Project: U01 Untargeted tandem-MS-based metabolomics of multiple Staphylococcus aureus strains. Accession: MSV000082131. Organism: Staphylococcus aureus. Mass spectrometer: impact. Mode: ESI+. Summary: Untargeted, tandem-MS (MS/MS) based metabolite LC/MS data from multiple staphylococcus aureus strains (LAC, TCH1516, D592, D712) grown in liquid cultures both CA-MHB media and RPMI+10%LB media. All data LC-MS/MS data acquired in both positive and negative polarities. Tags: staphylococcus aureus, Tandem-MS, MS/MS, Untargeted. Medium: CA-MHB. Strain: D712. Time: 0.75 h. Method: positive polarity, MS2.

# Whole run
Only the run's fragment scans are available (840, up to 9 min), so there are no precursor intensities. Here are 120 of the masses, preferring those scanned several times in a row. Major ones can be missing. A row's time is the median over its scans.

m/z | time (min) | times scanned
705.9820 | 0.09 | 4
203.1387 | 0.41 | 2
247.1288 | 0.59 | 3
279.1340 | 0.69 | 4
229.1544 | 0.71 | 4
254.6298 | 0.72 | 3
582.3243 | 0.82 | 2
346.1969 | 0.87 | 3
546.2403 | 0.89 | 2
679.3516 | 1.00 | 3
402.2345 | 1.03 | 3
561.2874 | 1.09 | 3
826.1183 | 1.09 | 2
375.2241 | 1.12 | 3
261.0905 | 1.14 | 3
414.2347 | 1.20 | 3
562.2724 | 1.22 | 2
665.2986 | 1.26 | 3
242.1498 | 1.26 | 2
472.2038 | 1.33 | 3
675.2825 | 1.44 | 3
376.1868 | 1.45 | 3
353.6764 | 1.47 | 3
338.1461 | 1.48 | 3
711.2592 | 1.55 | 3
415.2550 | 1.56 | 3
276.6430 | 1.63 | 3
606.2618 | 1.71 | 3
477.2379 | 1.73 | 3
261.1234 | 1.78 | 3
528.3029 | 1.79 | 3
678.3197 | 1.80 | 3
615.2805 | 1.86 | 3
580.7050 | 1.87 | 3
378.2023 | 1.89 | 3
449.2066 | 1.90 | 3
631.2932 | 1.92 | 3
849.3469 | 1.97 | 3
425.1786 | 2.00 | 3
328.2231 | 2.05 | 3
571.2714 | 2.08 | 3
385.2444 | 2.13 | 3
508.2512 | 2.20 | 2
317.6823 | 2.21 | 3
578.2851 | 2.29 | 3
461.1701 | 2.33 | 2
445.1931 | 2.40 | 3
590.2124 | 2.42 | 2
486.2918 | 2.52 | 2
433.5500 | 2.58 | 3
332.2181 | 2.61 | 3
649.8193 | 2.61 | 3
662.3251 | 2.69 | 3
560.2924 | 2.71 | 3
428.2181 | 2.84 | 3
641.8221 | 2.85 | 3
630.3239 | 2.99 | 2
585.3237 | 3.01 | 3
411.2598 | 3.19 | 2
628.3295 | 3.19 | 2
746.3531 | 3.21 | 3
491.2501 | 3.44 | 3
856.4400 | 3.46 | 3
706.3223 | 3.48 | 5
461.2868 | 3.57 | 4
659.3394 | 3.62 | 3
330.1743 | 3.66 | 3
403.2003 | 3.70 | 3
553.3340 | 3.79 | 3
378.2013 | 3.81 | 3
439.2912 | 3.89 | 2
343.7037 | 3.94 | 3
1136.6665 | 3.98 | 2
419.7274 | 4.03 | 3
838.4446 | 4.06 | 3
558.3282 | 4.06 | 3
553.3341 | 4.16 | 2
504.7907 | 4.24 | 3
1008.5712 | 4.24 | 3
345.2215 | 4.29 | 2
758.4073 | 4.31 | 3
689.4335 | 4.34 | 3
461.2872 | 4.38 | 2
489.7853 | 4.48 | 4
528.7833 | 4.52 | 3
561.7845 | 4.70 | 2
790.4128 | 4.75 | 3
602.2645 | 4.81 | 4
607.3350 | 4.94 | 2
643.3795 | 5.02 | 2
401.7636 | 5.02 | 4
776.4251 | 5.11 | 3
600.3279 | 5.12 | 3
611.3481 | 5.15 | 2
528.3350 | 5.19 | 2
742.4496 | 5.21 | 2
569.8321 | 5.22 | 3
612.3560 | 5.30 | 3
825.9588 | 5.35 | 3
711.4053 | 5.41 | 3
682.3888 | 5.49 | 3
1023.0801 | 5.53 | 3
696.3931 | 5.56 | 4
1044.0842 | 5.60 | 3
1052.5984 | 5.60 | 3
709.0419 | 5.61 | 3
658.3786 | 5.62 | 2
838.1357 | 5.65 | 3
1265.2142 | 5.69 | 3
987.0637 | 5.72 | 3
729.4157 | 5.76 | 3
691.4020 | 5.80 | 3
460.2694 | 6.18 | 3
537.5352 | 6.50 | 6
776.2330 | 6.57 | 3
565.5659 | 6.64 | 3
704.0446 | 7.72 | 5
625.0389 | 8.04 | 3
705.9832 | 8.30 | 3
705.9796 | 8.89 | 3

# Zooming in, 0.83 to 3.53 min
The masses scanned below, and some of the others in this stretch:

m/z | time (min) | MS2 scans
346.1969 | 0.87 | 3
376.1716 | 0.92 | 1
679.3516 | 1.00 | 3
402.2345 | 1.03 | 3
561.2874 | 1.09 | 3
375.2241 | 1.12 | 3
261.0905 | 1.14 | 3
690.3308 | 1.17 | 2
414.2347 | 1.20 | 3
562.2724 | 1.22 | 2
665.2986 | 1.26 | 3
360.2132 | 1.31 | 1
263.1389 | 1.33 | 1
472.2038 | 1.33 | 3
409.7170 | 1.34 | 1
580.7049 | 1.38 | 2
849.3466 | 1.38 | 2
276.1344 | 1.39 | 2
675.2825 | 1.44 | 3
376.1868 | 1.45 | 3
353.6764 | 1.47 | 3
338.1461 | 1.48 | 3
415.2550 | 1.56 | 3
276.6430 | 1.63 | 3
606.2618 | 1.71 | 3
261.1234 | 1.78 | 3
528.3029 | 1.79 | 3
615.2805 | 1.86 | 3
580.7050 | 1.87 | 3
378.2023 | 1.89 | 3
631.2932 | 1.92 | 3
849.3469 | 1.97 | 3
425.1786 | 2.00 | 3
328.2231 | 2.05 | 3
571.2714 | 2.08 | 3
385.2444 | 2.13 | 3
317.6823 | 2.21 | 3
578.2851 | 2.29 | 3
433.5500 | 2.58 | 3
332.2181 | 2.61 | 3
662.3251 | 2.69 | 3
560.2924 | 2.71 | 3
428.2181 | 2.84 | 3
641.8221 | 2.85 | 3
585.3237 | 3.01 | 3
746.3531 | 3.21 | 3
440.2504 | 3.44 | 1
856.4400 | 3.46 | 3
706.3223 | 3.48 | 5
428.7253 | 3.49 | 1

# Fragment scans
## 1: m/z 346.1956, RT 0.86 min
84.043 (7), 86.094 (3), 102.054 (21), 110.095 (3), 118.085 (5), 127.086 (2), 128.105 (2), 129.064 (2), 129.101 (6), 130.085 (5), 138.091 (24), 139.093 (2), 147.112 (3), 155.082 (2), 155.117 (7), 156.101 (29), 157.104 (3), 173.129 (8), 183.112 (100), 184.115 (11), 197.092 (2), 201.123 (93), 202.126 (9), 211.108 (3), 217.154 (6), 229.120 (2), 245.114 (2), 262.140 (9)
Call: Ion C15H28N3O6+, likely [M+H]+ of C15H27N3O6; structure open.
Ranked candidates for C15H27N3O6 [M+H]+: Glu-Val-Val, CC(C)C(NC(=O)C(NC(=O)C(N)CCC(=O)O)C(C)C)C(=O)O: 0.47; not listed: 0.53

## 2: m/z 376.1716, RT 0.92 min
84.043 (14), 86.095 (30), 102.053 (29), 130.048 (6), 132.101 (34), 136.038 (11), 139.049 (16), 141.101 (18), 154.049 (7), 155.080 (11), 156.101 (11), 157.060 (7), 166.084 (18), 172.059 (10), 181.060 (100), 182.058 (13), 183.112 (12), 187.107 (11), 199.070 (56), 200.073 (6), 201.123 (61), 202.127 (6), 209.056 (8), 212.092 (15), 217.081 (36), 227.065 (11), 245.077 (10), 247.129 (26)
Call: Neutral losses: C5H7NO3 to 247.129. Tentatively Glu-Asp-Leu, CC(C)CC(NC(=O)C(CC(=O)O)NC(=O)C(N)CCC(=O)O)C(=O)O or a related isomer (C15H25N3O8, [M+H]+).
Ranked candidates for C15H25N3O8 [M+H]+: Glu-Asp-Leu, CC(C)CC(NC(=O)C(CC(=O)O)NC(=O)C(N)CCC(=O)O)C(=O)O: 0.18; Glu-Asp-Ile, CCC(C)C(NC(=O)C(CC(=O)O)NC(=O)C(N)CCC(=O)O)C(=O)O: 0.08; not listed: 0.74

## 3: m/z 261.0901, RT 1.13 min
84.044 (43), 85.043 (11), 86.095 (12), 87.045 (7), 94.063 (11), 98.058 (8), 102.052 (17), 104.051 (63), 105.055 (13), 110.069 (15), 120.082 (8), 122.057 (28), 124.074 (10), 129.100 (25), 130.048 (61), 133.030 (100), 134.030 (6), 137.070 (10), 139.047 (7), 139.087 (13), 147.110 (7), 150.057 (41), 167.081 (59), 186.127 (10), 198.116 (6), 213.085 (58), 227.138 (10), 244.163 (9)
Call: Neutral losses: CH4S to 213.085. Ion C10H17N2O4S+, likely [M+H]+ of C10H16N2O4S; structure open.
Ranked candidates for C10H16N2O4S [M+H]+: PyroGlu-Met, CSCCC(NC(=O)C1CCC(=O)N1)C(=O)O: 0.36; not listed: 0.64

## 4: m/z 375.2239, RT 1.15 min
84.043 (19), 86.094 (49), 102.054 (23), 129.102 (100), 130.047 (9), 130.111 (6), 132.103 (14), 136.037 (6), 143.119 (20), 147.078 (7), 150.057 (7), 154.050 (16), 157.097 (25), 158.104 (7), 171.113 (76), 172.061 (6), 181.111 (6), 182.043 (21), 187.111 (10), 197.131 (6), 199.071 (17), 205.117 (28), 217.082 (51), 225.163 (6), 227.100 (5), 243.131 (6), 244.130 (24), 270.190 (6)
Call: Ion C16H31N4O6+, likely [M+H]+ of C16H30N4O6; structure open.

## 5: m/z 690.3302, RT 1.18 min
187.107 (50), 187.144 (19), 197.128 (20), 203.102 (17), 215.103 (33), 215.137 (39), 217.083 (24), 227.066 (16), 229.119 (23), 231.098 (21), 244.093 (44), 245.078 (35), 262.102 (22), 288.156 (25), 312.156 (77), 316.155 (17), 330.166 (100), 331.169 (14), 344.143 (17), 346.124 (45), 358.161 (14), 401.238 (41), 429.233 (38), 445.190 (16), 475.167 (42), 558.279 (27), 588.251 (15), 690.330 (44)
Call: Ion C28H48N7O13+, likely [M+H]+ of C28H47N7O13; structure open.

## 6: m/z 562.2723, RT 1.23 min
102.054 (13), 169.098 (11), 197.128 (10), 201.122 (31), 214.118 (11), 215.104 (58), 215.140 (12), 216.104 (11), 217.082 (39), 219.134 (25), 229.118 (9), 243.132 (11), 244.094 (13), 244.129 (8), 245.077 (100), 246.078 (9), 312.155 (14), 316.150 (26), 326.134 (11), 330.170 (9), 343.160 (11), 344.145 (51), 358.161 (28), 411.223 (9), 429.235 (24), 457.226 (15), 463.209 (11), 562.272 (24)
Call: Ion C23H40N5O11+, likely [M+H]+ of C23H39N5O11; structure open.

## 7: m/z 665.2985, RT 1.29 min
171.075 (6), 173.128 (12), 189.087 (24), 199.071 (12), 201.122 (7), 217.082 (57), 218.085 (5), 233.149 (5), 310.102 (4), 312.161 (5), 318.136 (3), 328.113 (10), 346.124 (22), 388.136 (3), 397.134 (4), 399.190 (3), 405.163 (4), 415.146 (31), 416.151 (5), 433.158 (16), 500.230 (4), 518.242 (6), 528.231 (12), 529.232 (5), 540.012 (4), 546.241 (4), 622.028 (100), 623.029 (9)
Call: Ion C26H45N6O14+, likely [M+H]+ of C26H44N6O14; structure open.

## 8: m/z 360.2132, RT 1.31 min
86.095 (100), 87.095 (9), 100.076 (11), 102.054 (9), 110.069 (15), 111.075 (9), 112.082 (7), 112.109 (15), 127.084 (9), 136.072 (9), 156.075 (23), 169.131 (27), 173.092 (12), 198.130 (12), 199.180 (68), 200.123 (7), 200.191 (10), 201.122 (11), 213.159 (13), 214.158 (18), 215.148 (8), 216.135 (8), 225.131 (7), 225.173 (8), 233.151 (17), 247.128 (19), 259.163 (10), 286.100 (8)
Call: Ion C16H30N3O6+, likely [M+H]+ of C16H29N3O6; structure open. This scan alone may not settle the call.
Ranked candidates for C16H29N3O6 [M+H]+: Ile-Ile-Asp, CCC(C)C(N)C(=O)NC(C(=O)NC(CC(=O)O)C(=O)O)C(C)CC: 0.04; Ile-Leu-Asp, CCC(C)C(N)C(=O)NC(CC(C)C)C(=O)NC(CC(=O)O)C(=O)O: 0.04; Leu-Ile-Asp, CCC(C)C(NC(=O)C(N)CC(C)C)C(=O)NC(CC(=O)O)C(=O)O: 0.04; Leu-Leu-Asp, CC(C)CC(N)C(=O)NC(CC(C)C)C(=O)NC(CC(=O)O)C(=O)O: 0.03; not listed: 0.85

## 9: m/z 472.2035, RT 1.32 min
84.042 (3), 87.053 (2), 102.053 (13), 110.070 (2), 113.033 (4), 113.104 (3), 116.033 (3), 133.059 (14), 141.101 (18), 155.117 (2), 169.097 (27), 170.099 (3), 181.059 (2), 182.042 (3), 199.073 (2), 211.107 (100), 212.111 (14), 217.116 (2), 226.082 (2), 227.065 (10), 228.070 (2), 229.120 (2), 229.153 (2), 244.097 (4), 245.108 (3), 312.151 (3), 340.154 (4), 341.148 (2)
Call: Assigned product ions: 211.107 C10H15N2O3+, 169.097 C8H13N2O2+. Ion formula probably C19H30N5O9+.

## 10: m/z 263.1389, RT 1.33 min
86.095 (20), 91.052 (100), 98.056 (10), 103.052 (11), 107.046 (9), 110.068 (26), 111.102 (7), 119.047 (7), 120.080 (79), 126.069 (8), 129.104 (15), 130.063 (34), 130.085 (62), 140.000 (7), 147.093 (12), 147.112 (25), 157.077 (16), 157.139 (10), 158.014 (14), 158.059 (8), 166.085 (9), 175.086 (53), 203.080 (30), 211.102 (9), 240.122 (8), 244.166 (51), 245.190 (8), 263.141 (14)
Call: Ion C14H19N2O3+, likely [M+H]+ of C14H18N2O3; structure open. This scan alone may not settle the call.

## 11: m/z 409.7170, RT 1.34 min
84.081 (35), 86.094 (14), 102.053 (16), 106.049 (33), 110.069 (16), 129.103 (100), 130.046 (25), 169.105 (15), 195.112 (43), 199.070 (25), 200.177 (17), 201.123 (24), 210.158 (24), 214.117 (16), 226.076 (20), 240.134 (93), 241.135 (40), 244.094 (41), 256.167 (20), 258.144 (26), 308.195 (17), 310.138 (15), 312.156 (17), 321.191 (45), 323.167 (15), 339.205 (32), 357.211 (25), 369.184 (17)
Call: Fragments with one fitting formula: 129.103 C6H13N2O+, 106.049 C3H8NO3+, 84.081 C5H10N+.

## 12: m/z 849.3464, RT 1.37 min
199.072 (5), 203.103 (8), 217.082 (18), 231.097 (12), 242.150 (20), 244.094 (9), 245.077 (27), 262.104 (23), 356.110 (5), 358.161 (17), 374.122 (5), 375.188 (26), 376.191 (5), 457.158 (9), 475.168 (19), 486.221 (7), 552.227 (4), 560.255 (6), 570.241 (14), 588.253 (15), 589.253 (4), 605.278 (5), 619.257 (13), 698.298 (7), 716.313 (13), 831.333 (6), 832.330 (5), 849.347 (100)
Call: Neutral losses: H2O to 831.333. Assigned ions: 716.313 C27H50N5O17+, 242.150 C11H20N3O3+. Ion formula probably C33H53N8O18+.

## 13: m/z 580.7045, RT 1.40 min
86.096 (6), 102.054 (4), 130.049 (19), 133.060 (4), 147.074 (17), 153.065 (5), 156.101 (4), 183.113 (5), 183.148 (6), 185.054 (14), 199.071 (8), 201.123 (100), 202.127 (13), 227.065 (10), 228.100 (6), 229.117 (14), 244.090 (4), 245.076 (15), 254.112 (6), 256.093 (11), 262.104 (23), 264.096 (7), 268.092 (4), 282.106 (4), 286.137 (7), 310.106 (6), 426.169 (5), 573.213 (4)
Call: Fragments with one fitting formula: 147.074 C5H11N2O3+, 86.096 C5H12N+.

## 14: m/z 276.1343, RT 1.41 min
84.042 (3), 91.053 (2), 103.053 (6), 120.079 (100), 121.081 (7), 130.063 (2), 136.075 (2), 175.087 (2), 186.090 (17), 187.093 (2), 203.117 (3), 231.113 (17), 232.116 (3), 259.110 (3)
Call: Neutral losses: CH3NO to 231.113. Tentatively Cyclo(S-Phe-S-Gln), NC(=O)CCC1NC(=O)C(Cc2ccccc2)NC1=O or a related isomer (C14H17N3O3, [M+H]+). Likely class: Carboxylic acids and derivatives.

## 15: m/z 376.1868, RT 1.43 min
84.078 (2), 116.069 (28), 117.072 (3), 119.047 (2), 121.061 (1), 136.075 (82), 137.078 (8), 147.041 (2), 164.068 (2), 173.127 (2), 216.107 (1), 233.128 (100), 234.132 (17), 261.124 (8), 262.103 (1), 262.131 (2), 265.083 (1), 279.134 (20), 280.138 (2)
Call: Tentatively Pro-Tyr-Pro, O=C(NC(Cc1ccc(O)cc1)C(=O)N1CCCC1C(=O)O)C1CCCN1 or a related isomer (C19H25N3O5, [M+H]+). Likely class: Polypeptides.

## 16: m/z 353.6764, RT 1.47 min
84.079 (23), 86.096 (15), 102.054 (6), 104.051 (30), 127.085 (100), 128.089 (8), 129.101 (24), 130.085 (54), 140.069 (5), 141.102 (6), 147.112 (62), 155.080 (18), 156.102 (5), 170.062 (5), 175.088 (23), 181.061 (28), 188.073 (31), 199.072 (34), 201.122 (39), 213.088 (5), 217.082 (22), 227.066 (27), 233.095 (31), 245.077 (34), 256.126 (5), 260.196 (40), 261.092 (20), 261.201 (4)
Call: Fragments with one fitting formula: 102.054 C4H8NO2+, 86.096 C5H12N+, 84.079 C5H10N+.

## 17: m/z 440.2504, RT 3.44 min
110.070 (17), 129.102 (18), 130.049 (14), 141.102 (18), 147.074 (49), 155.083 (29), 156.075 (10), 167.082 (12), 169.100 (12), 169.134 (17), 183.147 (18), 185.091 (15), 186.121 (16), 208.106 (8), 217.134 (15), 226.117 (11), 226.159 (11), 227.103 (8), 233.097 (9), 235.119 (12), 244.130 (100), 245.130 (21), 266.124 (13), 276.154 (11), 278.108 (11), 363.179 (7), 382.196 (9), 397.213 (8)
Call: Ion C20H34N5O6+, likely [M+H]+ of C20H33N5O6; structure open. This scan alone may not settle the call.
Ranked candidates for C20H33N5O6 [M+H]+: CC(C)C(NC(=O)C1CCCN1)C(=O)N1CCCC1C(=O)NC(CCC(N)=O)C(=O)O (in silico): 0.13; not listed: 0.87

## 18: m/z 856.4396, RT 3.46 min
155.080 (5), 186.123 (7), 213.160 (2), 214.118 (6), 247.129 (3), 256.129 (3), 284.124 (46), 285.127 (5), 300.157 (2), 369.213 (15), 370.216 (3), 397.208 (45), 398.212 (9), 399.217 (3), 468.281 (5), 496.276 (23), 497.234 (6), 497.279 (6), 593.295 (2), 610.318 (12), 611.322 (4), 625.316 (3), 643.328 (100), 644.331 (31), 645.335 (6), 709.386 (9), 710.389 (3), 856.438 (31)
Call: Ion C37H62N9O14+, likely [M+H]+ of C37H61N9O14; structure open.
Ranked candidates for C37H61N9O14 [M+H]+: CCC(C)C(NC(=O)C(CCC(=O)O)NC(=O)CNC(=O)C1CCCN1C(=O)C(NC(=O)C(N)CC(N)=O)C(C)C)C(=O)NC(C(=O)NC(CCC(=O)O)C(=O)O)C(C)C (in silico): 0.07; CC(C)CC(NC(=O)C(CCC(=O)O)NC(=O)CNC(=O)C1CCCN1C(=O)C(NC(=O)C(N)CC(N)=O)C(C)C)C(=O)NC(C(=O)NC(CCC(=O)O)C(=O)O)C(C)C (in silico): 0.04; not listed: 0.89

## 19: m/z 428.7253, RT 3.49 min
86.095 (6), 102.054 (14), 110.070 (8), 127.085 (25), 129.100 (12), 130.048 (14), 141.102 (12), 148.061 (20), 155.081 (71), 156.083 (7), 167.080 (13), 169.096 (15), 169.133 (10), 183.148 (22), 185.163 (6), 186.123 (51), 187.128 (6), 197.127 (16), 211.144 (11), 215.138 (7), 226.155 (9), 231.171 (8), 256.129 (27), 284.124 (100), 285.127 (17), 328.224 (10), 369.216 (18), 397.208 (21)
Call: Fragments with one fitting formula: 102.054 C4H8NO2+, 86.095 C5H12N+.

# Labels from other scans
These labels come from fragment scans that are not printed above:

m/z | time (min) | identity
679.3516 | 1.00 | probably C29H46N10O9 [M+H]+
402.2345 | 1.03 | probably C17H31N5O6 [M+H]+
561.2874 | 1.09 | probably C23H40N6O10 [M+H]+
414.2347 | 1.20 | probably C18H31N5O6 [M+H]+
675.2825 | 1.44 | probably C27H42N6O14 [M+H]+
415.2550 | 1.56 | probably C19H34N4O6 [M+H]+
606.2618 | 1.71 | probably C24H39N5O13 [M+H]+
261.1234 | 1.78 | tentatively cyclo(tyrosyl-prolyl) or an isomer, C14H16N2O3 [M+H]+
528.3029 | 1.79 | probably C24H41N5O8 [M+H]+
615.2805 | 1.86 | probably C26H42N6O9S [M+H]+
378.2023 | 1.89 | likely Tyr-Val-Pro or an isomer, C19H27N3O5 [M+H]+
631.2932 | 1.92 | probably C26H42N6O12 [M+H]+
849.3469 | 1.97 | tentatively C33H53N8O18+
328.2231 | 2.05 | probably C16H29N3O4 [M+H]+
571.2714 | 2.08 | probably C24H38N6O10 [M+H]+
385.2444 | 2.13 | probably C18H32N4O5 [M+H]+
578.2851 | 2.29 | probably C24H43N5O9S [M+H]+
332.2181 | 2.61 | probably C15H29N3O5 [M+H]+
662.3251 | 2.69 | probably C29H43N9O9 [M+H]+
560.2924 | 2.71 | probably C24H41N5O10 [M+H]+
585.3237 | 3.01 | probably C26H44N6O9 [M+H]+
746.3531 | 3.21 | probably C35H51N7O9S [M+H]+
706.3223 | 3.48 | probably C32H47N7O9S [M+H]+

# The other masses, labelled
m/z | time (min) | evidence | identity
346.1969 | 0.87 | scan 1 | probably C15H27N3O6 [M+H]+
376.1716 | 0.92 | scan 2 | tentatively Glu-Asp-Leu or an isomer, C15H25N3O8 [M+H]+
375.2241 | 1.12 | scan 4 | probably C16H30N4O6 [M+H]+
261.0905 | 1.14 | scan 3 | probably C10H16N2O4S [M+H]+
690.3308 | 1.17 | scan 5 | probably C28H47N7O13 [M+H]+
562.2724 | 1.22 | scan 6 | probably C23H39N5O11 [M+H]+
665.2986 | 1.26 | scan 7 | probably C26H44N6O14 [M+H]+
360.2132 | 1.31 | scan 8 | probably C16H29N3O6 [M+H]+
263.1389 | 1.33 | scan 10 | probably C14H18N2O3 [M+H]+
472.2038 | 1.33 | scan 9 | tentatively C19H30N5O9+
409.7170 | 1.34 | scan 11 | unlabelled
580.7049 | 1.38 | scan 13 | unlabelled
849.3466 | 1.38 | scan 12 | tentatively C33H53N8O18+
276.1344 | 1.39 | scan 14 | tentatively Cyclo(S-Phe-S-Gln) or an isomer, C14H17N3O3 [M+H]+
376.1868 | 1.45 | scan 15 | tentatively Pro-Tyr-Pro or an isomer, C19H25N3O5 [M+H]+
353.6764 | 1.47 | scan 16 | unlabelled
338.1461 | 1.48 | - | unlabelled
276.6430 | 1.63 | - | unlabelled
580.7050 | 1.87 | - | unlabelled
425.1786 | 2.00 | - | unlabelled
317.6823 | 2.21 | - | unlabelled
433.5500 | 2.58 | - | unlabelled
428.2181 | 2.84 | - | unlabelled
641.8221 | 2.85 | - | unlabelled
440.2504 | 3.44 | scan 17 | probably C20H33N5O6 [M+H]+
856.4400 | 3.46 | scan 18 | probably C37H61N9O14 [M+H]+
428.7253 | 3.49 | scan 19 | unlabelled